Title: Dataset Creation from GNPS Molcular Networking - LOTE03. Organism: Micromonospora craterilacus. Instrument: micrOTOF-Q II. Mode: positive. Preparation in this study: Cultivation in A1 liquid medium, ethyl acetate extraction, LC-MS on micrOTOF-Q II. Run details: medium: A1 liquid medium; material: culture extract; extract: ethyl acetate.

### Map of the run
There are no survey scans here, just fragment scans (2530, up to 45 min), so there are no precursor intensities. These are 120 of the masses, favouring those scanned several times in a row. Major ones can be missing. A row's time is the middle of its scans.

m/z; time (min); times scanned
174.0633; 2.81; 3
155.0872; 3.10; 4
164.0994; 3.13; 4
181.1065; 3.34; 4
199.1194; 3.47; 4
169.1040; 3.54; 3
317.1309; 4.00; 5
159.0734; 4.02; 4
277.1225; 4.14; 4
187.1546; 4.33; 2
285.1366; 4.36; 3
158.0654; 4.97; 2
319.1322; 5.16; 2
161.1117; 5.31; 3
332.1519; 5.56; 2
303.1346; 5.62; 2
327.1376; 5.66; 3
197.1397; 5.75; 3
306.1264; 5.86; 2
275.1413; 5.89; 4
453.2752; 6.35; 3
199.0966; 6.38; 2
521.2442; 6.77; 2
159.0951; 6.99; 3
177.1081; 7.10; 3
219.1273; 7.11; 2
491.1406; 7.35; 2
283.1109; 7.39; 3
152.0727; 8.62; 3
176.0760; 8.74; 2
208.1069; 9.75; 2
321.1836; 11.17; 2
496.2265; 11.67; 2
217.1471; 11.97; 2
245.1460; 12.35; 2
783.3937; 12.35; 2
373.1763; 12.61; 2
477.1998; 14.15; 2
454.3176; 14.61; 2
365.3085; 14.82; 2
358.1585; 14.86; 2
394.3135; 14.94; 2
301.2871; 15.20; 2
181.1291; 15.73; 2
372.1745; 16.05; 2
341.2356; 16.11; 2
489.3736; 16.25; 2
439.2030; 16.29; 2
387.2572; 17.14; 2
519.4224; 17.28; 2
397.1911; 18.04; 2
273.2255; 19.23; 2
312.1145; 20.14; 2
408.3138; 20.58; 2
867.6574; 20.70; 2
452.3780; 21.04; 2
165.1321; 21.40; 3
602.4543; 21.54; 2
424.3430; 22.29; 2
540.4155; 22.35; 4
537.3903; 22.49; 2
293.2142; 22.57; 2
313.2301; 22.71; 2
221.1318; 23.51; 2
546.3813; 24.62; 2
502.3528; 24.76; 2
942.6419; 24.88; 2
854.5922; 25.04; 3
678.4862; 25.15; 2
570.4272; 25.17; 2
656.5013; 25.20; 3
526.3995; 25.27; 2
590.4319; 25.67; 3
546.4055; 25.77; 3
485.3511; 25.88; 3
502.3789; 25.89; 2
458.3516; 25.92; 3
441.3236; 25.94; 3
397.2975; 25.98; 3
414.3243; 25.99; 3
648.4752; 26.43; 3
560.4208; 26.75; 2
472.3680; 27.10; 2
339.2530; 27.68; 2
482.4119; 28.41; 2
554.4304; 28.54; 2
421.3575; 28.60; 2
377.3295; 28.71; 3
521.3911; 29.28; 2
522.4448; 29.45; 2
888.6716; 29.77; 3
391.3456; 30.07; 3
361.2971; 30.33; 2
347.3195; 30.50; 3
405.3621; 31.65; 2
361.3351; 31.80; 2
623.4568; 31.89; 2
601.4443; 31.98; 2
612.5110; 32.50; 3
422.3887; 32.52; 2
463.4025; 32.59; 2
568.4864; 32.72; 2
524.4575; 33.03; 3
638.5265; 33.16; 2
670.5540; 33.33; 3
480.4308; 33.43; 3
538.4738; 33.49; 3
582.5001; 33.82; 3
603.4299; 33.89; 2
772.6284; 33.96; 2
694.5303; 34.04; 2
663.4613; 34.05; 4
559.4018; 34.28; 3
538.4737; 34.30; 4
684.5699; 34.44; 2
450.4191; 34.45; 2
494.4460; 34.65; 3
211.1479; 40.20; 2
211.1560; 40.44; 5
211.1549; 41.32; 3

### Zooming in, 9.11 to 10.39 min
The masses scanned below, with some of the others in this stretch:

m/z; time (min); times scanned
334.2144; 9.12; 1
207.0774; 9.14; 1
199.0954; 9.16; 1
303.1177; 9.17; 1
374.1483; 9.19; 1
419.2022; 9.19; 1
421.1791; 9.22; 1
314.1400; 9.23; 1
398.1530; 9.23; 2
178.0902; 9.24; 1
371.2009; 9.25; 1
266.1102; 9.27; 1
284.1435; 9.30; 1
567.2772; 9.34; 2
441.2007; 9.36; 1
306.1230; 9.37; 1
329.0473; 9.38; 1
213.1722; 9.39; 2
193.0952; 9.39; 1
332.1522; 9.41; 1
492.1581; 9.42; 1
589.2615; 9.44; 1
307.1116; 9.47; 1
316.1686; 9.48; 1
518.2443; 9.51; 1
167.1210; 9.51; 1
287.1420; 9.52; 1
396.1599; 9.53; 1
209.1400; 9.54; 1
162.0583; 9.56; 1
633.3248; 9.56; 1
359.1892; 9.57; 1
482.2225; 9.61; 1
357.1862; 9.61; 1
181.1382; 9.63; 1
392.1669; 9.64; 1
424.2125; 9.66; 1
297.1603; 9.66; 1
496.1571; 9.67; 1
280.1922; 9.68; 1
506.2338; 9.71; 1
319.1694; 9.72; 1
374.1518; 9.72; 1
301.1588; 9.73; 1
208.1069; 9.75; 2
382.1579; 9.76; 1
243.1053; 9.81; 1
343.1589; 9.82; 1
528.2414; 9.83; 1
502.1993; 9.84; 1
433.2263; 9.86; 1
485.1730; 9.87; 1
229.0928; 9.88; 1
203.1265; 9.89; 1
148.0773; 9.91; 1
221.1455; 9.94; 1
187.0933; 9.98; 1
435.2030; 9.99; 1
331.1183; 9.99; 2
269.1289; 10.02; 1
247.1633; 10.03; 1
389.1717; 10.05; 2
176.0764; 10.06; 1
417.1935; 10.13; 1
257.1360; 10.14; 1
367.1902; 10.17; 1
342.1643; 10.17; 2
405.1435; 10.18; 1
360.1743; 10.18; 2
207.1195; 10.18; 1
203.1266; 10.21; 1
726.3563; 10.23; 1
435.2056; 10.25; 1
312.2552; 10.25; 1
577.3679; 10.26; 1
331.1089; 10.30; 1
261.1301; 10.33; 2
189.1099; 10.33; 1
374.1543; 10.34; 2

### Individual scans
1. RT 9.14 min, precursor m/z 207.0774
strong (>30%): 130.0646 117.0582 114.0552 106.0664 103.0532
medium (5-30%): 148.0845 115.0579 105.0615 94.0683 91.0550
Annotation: Best ion formula, uncertain: C10H11N2O3+.
Assigned peaks: 130.0646 C9H8N+ (CH3NO3 lost) | 114.0552 C5H8NO2+ (C5H3NO lost) | 106.0664 C7H8N+ | 103.0532 C8H7+ | 91.0550 C7H7+

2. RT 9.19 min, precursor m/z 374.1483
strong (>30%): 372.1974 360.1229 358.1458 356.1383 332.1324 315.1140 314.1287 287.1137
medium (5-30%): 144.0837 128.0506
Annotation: Neutral losses: H2O to 356.1383, C2H4O2 to 314.1287.

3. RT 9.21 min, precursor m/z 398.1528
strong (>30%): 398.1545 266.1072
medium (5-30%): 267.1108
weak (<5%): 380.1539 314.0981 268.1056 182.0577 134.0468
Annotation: Likely formula C16H23N5O5S ([M+H]+, ion C16H24N5O5S+). Class: Purine nucleosides.
Ranked candidates for C16H23N5O5S [M+H]+: 2-Methylthioribosyl-trans-zeatin, CSc1nc(NCC=C(C)CO)c2ncn(C3OC(CO)C(O)C3O)c2n1 0.15 | CSc1nc(NC(O)C=C(C)C)c2ncn(C3OC(CO)C(O)C3O)c2n1 0.11 | none of these 0.74
Assigned peaks: 398.1545 C16H24N5O5S+ precursor | 266.1072 C11H16N5OS+

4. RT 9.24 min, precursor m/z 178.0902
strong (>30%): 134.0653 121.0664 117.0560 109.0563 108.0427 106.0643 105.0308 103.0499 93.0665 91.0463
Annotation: Unassigned.

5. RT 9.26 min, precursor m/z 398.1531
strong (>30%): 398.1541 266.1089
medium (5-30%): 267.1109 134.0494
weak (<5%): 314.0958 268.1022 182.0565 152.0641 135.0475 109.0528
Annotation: Likely formula C16H23N5O5S ([M+H]+, ion C16H24N5O5S+). Class: Purine nucleosides.
Ranked candidates for C16H23N5O5S [M+H]+: 2-Methylthioribosyl-trans-zeatin, CSc1nc(NCC=C(C)CO)c2ncn(C3OC(CO)C(O)C3O)c2n1 0.15 | CSc1nc(NC(O)C=C(C)C)c2ncn(C3OC(CO)C(O)C3O)c2n1 0.11 | none of these 0.74
Assigned peaks: 398.1541 C16H24N5O5S+ precursor | 266.1089 C11H16N5OS+ | 182.0565 C7H8N3O3+

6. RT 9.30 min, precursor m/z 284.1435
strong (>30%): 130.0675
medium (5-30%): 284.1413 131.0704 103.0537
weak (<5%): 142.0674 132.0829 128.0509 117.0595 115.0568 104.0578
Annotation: Ion formula C16H18N3O2+; adduct and structure open. This scan alone may not settle the call. Much of the strong signal is not assigned to this ion.

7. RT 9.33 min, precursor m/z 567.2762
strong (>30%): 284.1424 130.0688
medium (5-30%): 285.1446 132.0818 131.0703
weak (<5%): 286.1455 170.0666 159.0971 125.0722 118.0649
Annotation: Ion formula C32H35N6O4+; adduct and structure open. Much of the strong signal is not assigned to this ion.

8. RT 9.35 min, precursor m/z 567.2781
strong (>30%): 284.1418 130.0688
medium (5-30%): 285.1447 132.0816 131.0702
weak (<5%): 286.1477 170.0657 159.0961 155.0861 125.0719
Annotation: Ion formula C32H35N6O4+; adduct and structure open. Much of the strong signal is not assigned to this ion.

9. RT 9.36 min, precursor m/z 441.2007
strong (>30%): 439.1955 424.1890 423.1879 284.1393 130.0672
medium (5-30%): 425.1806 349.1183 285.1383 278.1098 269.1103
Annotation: Formula only (level 4): C21H22F2N8O, [M+H]+.
Assigned peaks: 423.1879 C21H21F2N8+ (H2O lost) | 349.1183 C18H14FN6O+ (C3H9FN2 lost)

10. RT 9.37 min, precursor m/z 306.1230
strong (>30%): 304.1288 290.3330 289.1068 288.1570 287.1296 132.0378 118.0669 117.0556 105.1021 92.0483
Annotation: Best ion formula, uncertain: C16H17N3NaO2+. This ion alone may not settle the call. Much of the strong signal is not assigned to this ion.

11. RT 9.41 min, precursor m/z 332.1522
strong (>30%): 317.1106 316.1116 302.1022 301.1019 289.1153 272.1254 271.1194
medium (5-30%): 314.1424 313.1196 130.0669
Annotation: Neutral losses: H2O to 314.1424.

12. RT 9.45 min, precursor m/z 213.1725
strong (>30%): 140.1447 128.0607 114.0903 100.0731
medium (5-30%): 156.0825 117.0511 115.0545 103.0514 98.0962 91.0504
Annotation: Candidate ion formulas, none certain: C10H21N4O+, score 0.17. Low-mass fragments fit 140.1447 C9H18N+, 98.0962 C6H12N+.

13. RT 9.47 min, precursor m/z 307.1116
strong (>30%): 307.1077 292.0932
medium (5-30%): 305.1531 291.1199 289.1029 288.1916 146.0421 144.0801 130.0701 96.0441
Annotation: No annotation.

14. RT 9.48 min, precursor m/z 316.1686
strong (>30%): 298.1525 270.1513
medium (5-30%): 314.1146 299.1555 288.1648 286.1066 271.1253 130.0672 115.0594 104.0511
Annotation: Best ion formula, uncertain: C17H22N3O3+. This scan alone may not settle the call.
Ranked candidates for C17H21N3O3 [M+H]+: CC(C)CC1NC(=O)C2CC3(O)c4ccccc4NC3N2C1=O 0.11 | CC(C)CC1NC(=O)C(Cc2cn(O)c3ccccc23)NC1=O 0.04 | CC(C)CC1NC(=O)C(C(O)c2c[nH]c3ccccc23)NC1=O 0.03 | none of these 0.82
Assigned peaks: 298.1525 C17H20N3O2+ (H2O lost) | 130.0672 C9H8N+ | 104.0511 C7H6N+

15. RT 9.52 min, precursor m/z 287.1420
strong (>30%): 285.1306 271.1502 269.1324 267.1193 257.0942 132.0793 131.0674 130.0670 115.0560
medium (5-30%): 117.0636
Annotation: Candidate ion formulas, none certain: C13H23N2O3S+, score 0.09. Neutral losses: H2O to 269.1324.

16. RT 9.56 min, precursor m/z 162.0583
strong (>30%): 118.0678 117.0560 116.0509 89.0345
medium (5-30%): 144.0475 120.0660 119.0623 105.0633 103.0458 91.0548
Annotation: Neutral losses: H2O to 144.0475, CO2 to 118.0678.

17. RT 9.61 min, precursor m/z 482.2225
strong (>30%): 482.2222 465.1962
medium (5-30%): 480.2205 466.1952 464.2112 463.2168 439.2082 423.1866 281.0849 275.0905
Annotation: Candidate ion formulas, none certain: C24H32F3N3O2P+, score 0.15. Neutral losses: NH3 to 465.1962.

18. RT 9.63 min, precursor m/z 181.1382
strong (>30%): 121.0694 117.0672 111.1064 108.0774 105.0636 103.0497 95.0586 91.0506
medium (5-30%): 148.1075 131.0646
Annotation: No confident match or formula.

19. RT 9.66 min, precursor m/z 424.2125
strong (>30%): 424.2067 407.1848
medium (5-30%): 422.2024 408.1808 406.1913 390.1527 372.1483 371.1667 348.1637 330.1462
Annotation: Candidate ion formulas, none certain: C20H30N3O7+, score 0.12. Neutral losses: NH3 to 407.1848.

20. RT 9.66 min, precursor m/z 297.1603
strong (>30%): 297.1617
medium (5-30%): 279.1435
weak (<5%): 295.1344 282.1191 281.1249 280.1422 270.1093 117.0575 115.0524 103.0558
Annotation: Best ion formula, uncertain: C18H21N2O2+.

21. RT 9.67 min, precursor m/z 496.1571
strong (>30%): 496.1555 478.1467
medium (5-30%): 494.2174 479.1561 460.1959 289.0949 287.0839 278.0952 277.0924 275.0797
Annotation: Candidate ion formulas, none certain: C21H26N3O11+, score 0.48; C26H26NO9+, score 0.25. Neutral losses: H2O to 478.1467.

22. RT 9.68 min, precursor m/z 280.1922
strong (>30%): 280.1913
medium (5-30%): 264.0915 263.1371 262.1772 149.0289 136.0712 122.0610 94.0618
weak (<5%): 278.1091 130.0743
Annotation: Ion formula C16H26NO3+; adduct and structure open. This scan alone may not settle the call.

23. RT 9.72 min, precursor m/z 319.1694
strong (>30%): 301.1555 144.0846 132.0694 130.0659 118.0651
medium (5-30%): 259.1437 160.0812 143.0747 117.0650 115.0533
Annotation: Best ion formula, uncertain: C17H23N2O4+.
Assigned peaks: 301.1555 C17H21N2O3+ (H2O lost) | 259.1437 C15H19N2O2+ (C2H4O2 lost) | 130.0659 C9H8N+ | 118.0651 C8H8N+ | 117.0650 C4H9N2O2+ | 115.0533 C9H7+

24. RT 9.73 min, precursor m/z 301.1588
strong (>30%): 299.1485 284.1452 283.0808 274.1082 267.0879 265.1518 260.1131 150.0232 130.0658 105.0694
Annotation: No annotation.

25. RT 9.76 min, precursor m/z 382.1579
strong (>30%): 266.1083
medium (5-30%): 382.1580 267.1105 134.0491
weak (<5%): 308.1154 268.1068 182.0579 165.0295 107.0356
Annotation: Candidate ion formulas, none certain: C21H21FN3O3+, score 0.09.

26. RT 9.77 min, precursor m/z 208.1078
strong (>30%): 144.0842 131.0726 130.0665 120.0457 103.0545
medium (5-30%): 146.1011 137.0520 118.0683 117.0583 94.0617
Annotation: Candidate ion formulas, none certain: C10H14N3O2+, score 0.15.

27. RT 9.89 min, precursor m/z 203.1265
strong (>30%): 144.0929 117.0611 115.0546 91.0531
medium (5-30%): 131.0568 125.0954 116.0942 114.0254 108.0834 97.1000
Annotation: Low-mass fragments fit 97.1000 C7H13+.

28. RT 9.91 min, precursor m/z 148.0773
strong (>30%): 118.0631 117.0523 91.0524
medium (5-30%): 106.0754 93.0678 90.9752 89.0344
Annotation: Best ion formula, uncertain: C9H10NO+.

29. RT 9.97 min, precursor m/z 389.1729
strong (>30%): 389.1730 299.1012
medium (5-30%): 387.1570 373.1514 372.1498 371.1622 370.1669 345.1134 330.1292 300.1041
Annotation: Candidate ion formulas, none certain: C20H25N2O6+, score 0.71; C17H29N2O6S+, score 0.19. If right, neutral C20H24N2O6, [M+H]+. Assuming C20H25N2O6+: assigned product ions: 371.1622 C20H23N2O5+, 299.1012 C16H15N2O4+. Neutral losses: H2O to 371.1622.

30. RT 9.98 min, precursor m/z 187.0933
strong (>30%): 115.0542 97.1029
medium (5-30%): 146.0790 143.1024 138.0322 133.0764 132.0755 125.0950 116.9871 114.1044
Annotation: Neutral losses: CO2 to 143.1024. Low-mass fragments fit 97.1029 C7H13+.

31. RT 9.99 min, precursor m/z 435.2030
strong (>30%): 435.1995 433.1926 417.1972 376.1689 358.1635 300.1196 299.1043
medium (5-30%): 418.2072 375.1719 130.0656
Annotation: Unassigned.

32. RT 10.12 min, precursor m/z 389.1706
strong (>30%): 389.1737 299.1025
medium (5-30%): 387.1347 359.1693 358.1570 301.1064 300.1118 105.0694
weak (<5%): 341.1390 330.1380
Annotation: Candidate ion formulas, none certain: C20H25N2O6+, score 0.12.

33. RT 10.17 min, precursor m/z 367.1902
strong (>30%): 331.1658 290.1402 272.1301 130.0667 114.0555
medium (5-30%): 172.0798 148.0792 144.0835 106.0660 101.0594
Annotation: Candidate ion formulas, none certain: C15H31N2O6S+, score 0.27. Neutral losses: 2 H2O to 331.1658.

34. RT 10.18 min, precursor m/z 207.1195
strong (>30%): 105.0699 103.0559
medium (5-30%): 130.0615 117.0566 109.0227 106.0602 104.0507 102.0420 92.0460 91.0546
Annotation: Candidate ion formulas, none certain: C16H15+, score 0.28.

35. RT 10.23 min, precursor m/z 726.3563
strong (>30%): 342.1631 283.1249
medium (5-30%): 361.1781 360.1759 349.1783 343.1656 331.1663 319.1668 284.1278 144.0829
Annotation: Candidate ion formulas, none certain: C36H56NO12S+, score 0.14.

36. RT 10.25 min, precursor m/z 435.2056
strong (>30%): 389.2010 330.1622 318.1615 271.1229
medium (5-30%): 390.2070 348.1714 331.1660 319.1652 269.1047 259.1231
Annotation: Candidate ion formulas, none certain: C24H27N4O4+, score 0.26. Neutral losses: CH2O2 to 389.2010.

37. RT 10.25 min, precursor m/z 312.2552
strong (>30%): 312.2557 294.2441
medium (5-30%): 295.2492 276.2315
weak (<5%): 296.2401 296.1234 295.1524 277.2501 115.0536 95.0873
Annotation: Best ion formula, uncertain: C18H34NO3+.
Assigned peaks: 312.2557 C18H34NO3+ precursor | 294.2441 C18H32NO2+ (H2O lost) | 276.2315 C18H30NO+ (2 H2O lost) | 115.0536 C9H7+ | 95.0873 C7H11+

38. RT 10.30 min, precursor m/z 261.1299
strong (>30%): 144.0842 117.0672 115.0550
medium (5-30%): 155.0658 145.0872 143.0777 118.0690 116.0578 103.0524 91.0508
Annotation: Candidate ion formulas, none certain: C11H21N2O3S+, score 0.11.

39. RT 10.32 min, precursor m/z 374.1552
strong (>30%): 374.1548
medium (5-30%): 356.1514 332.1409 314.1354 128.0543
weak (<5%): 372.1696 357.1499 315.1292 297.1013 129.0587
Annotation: Best ion formula, uncertain: C19H21FN3O4+. This scan alone may not settle the call.

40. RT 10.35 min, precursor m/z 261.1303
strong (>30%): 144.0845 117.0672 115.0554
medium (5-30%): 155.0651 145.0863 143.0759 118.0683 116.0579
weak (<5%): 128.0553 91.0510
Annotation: Candidate ion formulas, none certain: C11H21N2O3S+, score 0.09.

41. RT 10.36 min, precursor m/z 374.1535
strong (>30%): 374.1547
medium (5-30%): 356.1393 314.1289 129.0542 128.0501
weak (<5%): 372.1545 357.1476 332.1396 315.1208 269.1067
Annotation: [M+H]+ of C19H20FN3O4; best candidate, uncertain: N-acetylciprofloxacin, CC(=O)N1CCN(c2cc3c(cc2F)c(=O)c(C(=O)O)cn3C2CC2)CC1. Class: Quinolines and derivatives.
Ranked candidates for C19H20FN3O4 [M+H]+: N-acetylciprofloxacin, CC(=O)N1CCN(c2cc3c(cc2F)c(=O)c(C(=O)O)cn3C2CC2)CC1 0.68 | none of these 0.32
Assigned peaks: 374.1547 C19H21FN3O4+ precursor | 356.1393 C19H19FN3O3+ (H2O lost) | 332.1396 C17H19FN3O3+ (C2H2O lost) | 314.1289 C17H17FN3O2+ (C2H4O2 lost) | 129.0542 C6H9O3+

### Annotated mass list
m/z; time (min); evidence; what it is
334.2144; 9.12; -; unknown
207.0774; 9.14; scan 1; tentatively C10H11N2O3+
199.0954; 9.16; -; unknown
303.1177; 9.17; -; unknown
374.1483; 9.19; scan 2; unknown
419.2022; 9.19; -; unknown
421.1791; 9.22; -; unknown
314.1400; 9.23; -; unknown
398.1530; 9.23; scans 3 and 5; probably C16H23N5O5S [M+H]+
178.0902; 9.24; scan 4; unknown
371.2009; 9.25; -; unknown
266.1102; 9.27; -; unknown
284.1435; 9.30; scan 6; probably C16H18N3O2+ (the spectrum may be mixed)
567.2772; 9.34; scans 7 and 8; probably C32H35N6O4+ (the spectrum may be mixed)
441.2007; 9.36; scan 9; probably C21H22F2N8O [M+H]+
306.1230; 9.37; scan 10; tentatively C16H17N3NaO2+ (the spectrum may be mixed)
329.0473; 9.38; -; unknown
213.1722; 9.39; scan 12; unknown
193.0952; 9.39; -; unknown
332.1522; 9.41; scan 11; unknown
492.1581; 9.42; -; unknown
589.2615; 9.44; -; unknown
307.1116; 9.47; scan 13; unknown
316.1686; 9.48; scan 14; tentatively C17H22N3O3+
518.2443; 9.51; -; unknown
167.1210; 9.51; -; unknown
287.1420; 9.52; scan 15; unknown
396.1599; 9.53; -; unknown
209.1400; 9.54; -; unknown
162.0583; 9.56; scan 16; unknown
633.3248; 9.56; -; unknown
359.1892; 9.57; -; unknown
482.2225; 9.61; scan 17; unknown
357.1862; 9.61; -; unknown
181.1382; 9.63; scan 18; unknown
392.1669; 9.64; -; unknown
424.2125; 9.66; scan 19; unknown
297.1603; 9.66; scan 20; tentatively C18H21N2O2+
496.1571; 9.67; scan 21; unknown
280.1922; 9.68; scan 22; probably C16H26NO3+
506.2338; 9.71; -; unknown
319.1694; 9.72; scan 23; tentatively C17H23N2O4+
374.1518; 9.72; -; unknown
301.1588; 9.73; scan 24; unknown
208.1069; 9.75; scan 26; unknown
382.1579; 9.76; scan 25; unknown
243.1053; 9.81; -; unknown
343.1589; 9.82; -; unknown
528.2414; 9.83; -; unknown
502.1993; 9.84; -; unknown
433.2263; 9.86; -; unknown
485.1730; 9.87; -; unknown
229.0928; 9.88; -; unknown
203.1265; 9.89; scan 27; unknown
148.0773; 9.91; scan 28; tentatively C9H10NO+
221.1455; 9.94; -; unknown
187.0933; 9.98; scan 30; unknown
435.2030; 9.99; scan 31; unknown
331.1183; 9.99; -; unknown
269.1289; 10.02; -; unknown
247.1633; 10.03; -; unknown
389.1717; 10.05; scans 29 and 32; unknown
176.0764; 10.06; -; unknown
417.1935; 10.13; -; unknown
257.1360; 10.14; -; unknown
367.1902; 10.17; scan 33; unknown
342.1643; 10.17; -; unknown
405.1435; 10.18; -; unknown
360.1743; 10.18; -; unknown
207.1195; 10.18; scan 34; unknown
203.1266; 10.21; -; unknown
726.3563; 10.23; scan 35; unknown
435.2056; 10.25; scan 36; unknown
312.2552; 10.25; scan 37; tentatively C18H34NO3+
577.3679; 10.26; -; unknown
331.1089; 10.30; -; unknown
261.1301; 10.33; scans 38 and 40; unknown
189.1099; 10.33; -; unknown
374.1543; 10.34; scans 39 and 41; tentatively N-acetylciprofloxacin, C19H20FN3O4 [M+H]+